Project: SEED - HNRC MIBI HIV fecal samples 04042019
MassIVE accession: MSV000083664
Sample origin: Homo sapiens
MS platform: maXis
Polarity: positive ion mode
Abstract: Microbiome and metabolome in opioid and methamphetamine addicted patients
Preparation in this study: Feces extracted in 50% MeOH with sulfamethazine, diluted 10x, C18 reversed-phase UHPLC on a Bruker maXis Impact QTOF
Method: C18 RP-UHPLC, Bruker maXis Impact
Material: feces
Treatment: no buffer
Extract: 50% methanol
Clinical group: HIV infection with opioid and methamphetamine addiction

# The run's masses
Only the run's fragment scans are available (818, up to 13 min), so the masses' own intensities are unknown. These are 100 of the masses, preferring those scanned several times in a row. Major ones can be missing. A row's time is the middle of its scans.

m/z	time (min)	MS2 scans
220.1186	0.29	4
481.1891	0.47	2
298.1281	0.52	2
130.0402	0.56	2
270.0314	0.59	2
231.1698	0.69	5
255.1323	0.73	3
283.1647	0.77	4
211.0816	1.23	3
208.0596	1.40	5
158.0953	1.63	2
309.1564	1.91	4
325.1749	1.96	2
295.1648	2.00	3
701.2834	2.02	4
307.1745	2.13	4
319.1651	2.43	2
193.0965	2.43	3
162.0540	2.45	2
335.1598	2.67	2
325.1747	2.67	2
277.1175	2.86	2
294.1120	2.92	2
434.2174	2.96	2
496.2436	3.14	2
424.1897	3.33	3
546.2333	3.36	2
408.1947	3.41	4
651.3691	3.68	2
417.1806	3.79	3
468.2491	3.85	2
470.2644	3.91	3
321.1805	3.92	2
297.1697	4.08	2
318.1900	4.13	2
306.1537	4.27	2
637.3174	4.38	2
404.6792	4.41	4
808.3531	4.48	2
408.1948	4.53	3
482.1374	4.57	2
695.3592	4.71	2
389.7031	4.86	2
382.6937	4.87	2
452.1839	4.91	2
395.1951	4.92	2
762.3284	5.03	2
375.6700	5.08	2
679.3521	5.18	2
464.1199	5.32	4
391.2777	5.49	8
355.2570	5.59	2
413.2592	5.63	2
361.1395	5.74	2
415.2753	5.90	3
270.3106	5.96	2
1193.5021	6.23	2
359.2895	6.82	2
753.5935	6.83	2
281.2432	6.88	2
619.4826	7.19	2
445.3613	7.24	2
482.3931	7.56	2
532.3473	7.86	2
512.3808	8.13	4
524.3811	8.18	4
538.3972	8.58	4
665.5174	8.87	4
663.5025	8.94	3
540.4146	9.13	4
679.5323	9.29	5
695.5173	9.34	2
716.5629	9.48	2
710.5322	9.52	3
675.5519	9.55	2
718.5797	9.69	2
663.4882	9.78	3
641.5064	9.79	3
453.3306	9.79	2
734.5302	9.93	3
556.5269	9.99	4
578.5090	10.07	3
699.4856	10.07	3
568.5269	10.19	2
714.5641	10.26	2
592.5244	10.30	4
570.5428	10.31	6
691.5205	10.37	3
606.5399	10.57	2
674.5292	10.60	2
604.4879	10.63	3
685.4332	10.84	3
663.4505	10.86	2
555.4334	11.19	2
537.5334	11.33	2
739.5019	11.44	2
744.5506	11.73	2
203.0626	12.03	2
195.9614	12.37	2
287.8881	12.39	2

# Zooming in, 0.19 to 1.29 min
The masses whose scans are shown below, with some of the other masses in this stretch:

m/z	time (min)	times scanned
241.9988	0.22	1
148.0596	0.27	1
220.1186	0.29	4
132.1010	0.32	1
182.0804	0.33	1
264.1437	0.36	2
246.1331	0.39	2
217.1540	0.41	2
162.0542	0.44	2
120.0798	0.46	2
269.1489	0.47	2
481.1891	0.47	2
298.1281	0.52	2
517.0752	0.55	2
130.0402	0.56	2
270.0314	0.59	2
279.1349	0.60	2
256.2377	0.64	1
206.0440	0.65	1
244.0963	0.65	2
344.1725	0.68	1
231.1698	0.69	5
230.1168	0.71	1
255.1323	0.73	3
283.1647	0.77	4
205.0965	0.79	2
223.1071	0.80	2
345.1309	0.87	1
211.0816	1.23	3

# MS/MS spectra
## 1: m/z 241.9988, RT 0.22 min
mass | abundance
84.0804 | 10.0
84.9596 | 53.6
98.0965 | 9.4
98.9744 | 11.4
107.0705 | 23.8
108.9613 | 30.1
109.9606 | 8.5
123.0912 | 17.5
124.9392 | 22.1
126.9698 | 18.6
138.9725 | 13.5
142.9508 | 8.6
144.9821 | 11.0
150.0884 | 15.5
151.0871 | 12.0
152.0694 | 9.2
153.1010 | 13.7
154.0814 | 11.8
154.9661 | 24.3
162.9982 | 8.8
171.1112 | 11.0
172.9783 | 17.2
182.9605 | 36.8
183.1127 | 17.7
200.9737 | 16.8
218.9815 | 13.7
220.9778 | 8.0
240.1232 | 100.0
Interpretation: Likely inorganic or metal-containing ion. A better scan would help confirm this.

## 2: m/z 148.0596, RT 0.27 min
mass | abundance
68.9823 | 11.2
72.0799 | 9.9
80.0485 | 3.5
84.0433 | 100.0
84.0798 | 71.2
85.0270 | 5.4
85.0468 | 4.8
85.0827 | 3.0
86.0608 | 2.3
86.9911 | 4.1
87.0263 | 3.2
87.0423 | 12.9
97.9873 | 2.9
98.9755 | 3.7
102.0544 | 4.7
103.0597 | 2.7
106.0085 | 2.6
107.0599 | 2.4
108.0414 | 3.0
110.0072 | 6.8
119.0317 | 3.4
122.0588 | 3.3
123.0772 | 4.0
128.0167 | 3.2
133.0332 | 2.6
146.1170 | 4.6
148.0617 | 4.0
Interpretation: Fragments: 87.0423 C4H7O2+, 84.0433 C4H6NO+. The ion is C5H10NO4+. Class: Carboxylic acids and derivatives. May be an in-source fragment.

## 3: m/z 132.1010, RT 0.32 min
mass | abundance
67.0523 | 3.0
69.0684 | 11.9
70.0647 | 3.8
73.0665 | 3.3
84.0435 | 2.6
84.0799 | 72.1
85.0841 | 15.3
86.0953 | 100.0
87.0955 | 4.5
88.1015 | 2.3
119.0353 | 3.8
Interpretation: Assigned ions: 86.0953 C5H12N+, 84.0799 C5H10N+, 69.0684 C5H9+. Likely formula C6H13NO2 ([M+H]+, ion C6H14NO2+).
Structure candidates for C6H13NO2 [M+H]+, most likely first:
N-Methylvaline, CNC(C(=O)O)C(C)C 0.09
Leucine, CC(C)CC(N)C(=O)O 0.08
other 0.83

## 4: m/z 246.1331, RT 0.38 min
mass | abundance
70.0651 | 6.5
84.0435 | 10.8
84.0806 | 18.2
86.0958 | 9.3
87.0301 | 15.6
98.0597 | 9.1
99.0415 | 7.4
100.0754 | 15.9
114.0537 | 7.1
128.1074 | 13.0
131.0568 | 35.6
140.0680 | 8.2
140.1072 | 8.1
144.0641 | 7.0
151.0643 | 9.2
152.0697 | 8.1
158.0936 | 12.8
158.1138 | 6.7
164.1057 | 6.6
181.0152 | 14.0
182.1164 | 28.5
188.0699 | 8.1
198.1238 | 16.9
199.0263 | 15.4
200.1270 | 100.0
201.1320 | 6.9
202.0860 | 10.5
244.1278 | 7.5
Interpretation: Assigned ions: 200.1270 C10H18NO3+, 182.1164 C10H16NO2+, 84.0806 C5H10N+. The ion is C11H20NO5+. Class: Carboxylic acids and derivatives.

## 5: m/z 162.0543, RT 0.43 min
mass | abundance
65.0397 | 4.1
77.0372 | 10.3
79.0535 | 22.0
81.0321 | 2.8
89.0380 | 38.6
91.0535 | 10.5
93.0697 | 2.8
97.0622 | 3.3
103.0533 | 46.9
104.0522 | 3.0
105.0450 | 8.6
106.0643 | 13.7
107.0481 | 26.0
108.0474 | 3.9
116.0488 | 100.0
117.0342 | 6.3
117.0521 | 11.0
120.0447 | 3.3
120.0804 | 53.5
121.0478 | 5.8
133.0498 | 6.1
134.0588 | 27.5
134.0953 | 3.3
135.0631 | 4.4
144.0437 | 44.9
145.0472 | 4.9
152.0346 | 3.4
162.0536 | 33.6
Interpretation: Likely formula C9H7NO2 ([M+H]+, ion C9H8NO2+).
Structure candidates for C9H7NO2 [M+H]+, most likely first:
2,8-Quinolinediol, O=c1ccc2cccc(O)c2[nH]1 0.07
Jineol, Oc1cnc2c(O)cccc2c1 0.07
other 0.86

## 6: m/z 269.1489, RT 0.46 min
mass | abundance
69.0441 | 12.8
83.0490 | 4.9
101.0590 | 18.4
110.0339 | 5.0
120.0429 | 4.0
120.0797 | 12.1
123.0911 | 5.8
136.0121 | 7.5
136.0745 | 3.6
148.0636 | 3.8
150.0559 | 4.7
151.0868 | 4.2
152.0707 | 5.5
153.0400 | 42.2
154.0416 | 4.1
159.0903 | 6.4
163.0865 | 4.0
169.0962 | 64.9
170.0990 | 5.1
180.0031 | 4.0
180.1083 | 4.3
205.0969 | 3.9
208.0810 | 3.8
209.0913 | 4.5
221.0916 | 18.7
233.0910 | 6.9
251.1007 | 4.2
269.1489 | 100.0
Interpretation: Best ion formula, uncertain: C13H21N2O4+. A better scan would help confirm this.

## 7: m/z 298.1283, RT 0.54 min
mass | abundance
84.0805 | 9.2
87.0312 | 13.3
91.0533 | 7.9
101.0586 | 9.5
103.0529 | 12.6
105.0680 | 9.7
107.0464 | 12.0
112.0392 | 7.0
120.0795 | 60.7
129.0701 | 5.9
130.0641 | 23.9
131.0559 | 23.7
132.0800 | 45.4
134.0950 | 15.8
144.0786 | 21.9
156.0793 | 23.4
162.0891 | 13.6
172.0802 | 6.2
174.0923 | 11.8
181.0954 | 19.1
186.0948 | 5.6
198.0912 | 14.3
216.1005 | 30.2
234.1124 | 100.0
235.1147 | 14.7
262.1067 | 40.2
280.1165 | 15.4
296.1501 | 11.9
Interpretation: Peaks explained: 234.1124 C13H16NO3+, 132.0800 C9H10N+, 120.0795 C8H10N+. Likely formula C14H19NO6 ([M+H]+, ion C14H20NO6+). Class: Carboxylic acids and derivatives.
Structure candidates for C14H19NO6 [M+H]+, most likely first:
O=C(O)C(Cc1ccccc1)NCC1(O)OCC(O)C1O 0.28
O=CC(NC(Cc1ccccc1)C(=O)O)C(O)C(O)CO (in silico) 0.05
O=C(O)C(Cc1ccccc1)N=CC(O)C(O)C(O)CO (in silico) 0.03
other 0.64

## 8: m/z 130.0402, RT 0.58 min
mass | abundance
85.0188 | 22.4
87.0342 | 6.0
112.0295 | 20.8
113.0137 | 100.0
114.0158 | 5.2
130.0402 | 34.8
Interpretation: Assigned ions: 113.0137 C4H2FN2O+, 112.0295 C4H3FN3+, 87.0342 C3H4FN2+, 85.0188 C3H2FN2+. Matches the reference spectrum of 5-Fluorocytosine. Formula C4H4FN3O, ion [M+H]+, structure O=c1ncc(F)c(N)[nH]1. Compound class: Organoheterocyclic compounds / Diazines.

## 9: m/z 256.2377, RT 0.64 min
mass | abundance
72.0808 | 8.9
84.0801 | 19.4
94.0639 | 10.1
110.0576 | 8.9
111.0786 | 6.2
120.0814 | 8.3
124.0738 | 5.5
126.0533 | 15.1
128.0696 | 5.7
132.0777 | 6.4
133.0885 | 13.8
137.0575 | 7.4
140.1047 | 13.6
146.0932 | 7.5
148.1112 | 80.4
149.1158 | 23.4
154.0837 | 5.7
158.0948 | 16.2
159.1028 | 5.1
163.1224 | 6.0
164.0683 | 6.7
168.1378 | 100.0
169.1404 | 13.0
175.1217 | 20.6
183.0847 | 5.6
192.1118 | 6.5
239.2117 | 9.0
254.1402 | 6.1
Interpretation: Ranked ion formulas (unconfirmed): C14H30N3O+ 0.31. Fragments with one fitting formula: 84.0801 C5H10N+, 72.0808 C4H10N+.

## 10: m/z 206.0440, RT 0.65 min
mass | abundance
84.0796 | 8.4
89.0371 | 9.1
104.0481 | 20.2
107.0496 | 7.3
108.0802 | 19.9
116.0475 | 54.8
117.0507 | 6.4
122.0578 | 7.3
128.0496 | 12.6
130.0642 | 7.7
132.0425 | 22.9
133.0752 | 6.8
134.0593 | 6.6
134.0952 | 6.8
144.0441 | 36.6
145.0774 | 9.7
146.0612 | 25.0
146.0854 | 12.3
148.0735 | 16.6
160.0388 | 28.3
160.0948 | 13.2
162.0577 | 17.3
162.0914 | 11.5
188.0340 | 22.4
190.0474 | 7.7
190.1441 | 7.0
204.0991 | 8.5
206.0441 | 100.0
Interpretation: Assigned product ions: 188.0340 C10H6NO3+, 160.0388 C9H6NO2+, 144.0441 C9H6NO+, 132.0425 C8H6NO+, 116.0475 C8H6N+, 104.0481 C7H6N+. The ion is C10H8NO4+.

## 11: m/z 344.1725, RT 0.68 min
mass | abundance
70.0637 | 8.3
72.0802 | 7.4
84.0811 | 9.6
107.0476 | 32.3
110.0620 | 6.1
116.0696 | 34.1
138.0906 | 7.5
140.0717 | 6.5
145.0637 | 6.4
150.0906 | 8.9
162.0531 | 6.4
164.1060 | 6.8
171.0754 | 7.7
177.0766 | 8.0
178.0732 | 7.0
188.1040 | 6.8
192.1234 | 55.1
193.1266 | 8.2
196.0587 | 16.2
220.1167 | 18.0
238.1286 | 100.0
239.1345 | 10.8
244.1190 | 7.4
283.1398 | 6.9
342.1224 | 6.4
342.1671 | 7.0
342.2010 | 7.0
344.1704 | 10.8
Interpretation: Ranked ion formulas (unconfirmed): C15H27N3O4P+ 0.09. Fragments with one fitting formula: 116.0696 C5H10NO2+, 84.0811 C5H10N+, 72.0802 C4H10N+, 70.0637 C4H8N+.

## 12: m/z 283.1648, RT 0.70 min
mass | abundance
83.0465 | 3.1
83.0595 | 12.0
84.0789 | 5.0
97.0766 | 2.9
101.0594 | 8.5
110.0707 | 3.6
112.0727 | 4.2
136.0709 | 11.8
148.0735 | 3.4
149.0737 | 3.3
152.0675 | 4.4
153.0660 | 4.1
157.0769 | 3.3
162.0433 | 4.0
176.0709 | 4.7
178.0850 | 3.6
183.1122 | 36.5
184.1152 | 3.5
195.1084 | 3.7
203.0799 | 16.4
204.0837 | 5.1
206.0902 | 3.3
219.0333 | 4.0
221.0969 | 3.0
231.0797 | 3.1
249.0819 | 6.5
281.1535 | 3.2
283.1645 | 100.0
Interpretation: Ranked ion formulas (unconfirmed): C14H23N2O4+ 0.42. Fragments with one fitting formula: 97.0766 C5H9N2+, 84.0789 C5H10N+.

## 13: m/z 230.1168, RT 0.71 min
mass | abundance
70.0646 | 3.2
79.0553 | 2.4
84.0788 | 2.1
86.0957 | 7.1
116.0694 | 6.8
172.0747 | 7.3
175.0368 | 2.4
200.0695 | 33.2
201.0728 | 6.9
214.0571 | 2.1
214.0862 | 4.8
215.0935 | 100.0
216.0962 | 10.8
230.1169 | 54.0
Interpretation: Assigned product ions: 200.0695 C12H10NO2+, 172.0747 C11H10NO+. Likely formula C14H15NO2 ([M+H]+, ion C14H16NO2+).

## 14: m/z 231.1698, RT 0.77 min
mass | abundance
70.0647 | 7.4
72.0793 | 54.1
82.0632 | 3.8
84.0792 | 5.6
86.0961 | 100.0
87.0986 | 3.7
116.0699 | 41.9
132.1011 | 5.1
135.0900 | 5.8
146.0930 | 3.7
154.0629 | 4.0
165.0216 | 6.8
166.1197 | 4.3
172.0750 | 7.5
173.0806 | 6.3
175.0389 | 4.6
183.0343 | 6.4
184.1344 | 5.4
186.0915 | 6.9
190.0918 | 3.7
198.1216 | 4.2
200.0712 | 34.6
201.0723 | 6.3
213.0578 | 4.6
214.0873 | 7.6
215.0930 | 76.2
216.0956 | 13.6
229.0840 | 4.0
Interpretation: Assigned ions: 116.0699 C5H10NO2+, 86.0961 C5H12N+, 72.0793 C4H10N+. Likely formula C11H22N2O3 ([M+H]+, ion C11H23N2O3+). Class: Carboxylic acids and derivatives.

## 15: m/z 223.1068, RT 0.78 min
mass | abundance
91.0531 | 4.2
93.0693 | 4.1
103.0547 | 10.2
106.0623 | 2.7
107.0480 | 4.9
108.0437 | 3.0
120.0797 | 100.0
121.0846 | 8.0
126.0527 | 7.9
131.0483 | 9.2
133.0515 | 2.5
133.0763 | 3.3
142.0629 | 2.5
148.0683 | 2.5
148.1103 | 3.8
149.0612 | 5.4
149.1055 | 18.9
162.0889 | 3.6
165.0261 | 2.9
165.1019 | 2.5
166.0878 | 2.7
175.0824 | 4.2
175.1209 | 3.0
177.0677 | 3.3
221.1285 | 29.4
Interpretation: Fragment formulas: 149.1055 C9H13N2+, 120.0797 C8H10N+, 103.0547 C8H7+. Likely Glycyl-phenylalanine, NCC(=O)NC(Cc1ccccc1)C(=O)O or a close isomer (C11H14N2O3, [M+H]+). Class: Carboxylic acids and derivatives.

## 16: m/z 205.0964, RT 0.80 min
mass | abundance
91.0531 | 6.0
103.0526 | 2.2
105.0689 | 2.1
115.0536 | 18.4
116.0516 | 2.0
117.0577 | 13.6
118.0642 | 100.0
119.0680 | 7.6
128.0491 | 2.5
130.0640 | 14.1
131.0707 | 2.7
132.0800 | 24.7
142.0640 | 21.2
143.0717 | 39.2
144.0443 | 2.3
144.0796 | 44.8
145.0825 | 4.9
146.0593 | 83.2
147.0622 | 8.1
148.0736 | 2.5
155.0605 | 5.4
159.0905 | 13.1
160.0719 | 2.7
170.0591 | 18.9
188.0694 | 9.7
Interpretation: Fragment formulas: 146.0593 C9H8NO+, 144.0796 C10H10N+, 132.0800 C9H10N+, 118.0642 C8H8N+. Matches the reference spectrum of Tryptophan. Formula C11H12N2O2, ion [M+H]+, structure NC(Cc1c[nH]c2ccccc12)C(=O)O. Class: Indoles and derivatives.

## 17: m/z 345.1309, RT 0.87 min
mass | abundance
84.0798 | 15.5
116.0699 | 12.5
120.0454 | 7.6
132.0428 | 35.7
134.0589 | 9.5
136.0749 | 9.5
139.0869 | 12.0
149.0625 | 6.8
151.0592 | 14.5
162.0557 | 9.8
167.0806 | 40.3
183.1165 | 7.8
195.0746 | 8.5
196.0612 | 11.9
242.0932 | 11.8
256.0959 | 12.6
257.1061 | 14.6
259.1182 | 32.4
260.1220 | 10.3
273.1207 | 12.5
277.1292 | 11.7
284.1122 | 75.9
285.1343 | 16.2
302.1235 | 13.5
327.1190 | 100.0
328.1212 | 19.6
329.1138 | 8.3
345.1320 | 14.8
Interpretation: Ranked ion formulas (unconfirmed): C18H18N4NaO2+ 0.08. Mass differences fit H2O to 327.1190, HNCO to 302.1235. Fragments with one fitting formula: 139.0869 C7H11N2O+, 116.0699 C5H10NO2+, 84.0798 C5H10N+.

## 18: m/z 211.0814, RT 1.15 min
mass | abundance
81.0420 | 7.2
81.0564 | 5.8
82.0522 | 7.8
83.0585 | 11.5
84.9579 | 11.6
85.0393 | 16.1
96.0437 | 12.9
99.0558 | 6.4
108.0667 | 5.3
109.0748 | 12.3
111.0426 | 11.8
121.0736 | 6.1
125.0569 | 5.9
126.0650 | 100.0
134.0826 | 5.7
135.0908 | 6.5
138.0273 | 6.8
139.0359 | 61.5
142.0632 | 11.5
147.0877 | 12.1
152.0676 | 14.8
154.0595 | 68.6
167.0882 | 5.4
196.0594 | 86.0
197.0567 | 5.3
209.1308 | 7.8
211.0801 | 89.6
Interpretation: [M+H]+ of C8H10N4O3; a weak lead is 1,3,7-trimethyluric acid, Cn1c(=O)c2c(nc(O)n2C)n(C)c1=O or something close to it. Class: Imidazopyrimidines.
Structure candidates for C8H10N4O3 [M+H]+, most likely first:
1,3,7-trimethyluric acid, Cn1c(=O)c2c(nc(O)n2C)n(C)c1=O 0.30
1,7,9-trimethyl-3H-purine-2,6,8-trione, Cn1c(=O)[nH]c2c(c1=O)n(C)c(=O)n2C 0.09
1,3,9-trimethyluric acid, Cn1c(=O)c2[nH]c(=O)n(C)c2n(C)c1=O 0.06
8-methoxy-3,7-dimethylpurine-2,6-dione, COc1nc2c(c(O)nc(=O)n2C)n1C (in silico) 0.04
2-methoxy-1,7-dimethyl-9H-purine-6,8-dione, COc1nc2nc(O)n(C)c2c(=O)n1C (in silico) 0.04
other 0.47

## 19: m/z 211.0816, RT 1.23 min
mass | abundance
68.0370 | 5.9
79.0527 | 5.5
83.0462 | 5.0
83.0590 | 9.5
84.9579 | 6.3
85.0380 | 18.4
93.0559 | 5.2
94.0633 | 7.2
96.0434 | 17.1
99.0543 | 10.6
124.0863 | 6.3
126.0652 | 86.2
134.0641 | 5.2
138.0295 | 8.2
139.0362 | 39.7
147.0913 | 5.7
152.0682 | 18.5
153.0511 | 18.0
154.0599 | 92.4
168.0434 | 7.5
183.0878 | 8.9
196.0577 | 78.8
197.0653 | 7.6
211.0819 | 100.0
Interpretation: Assigned ions: 154.0599 C6H8N3O2+, 126.0652 C5H8N3O+. Tentative: 1,3,7-trimethyluric acid (C8H10N4O3, [M+H]+), Cn1c(=O)c2c(nc(O)n2C)n(C)c1=O, or a close isomer. Belongs to Imidazopyrimidines.

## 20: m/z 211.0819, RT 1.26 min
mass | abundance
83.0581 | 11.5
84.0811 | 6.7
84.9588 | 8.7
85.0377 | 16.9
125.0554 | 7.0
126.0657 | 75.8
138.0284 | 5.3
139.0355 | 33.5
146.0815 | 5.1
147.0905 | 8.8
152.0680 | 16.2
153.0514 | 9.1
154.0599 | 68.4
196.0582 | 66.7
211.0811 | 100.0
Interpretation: Assigned product ions: 154.0599 C6H8N3O2+, 126.0657 C5H8N3O+. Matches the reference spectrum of 1,3,7-trimethyluric acid. Formula C8H10N4O3, ion [M+H]+, structure Cn1c(=O)c2c(nc(O)n2C)n(C)c1=O. Isomers are not excluded. Compound class: Imidazopyrimidines.

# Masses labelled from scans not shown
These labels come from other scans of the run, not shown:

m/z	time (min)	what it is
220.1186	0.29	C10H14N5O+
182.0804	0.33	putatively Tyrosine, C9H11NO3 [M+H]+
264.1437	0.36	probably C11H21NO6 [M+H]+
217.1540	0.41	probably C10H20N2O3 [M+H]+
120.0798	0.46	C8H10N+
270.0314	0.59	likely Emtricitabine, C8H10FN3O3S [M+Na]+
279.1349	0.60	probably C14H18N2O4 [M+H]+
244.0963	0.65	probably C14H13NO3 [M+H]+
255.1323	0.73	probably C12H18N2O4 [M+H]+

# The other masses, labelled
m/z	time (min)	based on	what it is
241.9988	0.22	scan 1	probably an inorganic or metal-containing ion
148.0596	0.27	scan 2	C5H10NO4+
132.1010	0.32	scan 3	probably C6H13NO2 [M+H]+
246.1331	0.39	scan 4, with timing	probably [M+H-H2O]+ of the molecule that gives 264.1437 (C11H21NO6)
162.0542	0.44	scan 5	probably C9H7NO2 [M+H]+
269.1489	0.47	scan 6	tentatively C13H21N2O4+
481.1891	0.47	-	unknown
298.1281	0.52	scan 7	probably C14H19NO6 [M+H]+
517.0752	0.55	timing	probably [2M+Na]+ of the molecule that gives 270.0314 (likely Emtricitabine)
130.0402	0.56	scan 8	putatively 5-Fluorocytosine, C4H4FN3O [M+H]+
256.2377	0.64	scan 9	unknown
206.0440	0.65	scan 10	C10H8NO4+
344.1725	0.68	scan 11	unknown
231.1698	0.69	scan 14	probably C11H22N2O3 [M+H]+
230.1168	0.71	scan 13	probably C14H15NO2 [M+H]+
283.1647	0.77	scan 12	unknown
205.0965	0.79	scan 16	putatively Tryptophan, C11H12N2O2 [M+H]+
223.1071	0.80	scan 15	likely Glycyl-phenylalanine or an isomer, C11H14N2O3 [M+H]+
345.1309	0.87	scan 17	unknown
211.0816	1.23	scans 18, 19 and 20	putatively 1,3,7-trimethyluric acid, C8H10N4O3 [M+H]+

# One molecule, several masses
- At 0.36 min, 2 masses probably come from one molecule, C11H21NO6: 264.1437 [M+H]+ and 246.1331 [M+H-H2O]+.
- At 0.59 min, 2 masses probably come from one molecule, likely Emtricitabine (C8H10FN3O3S): 270.0314 [M+Na]+ and 517.0752 [2M+Na]+.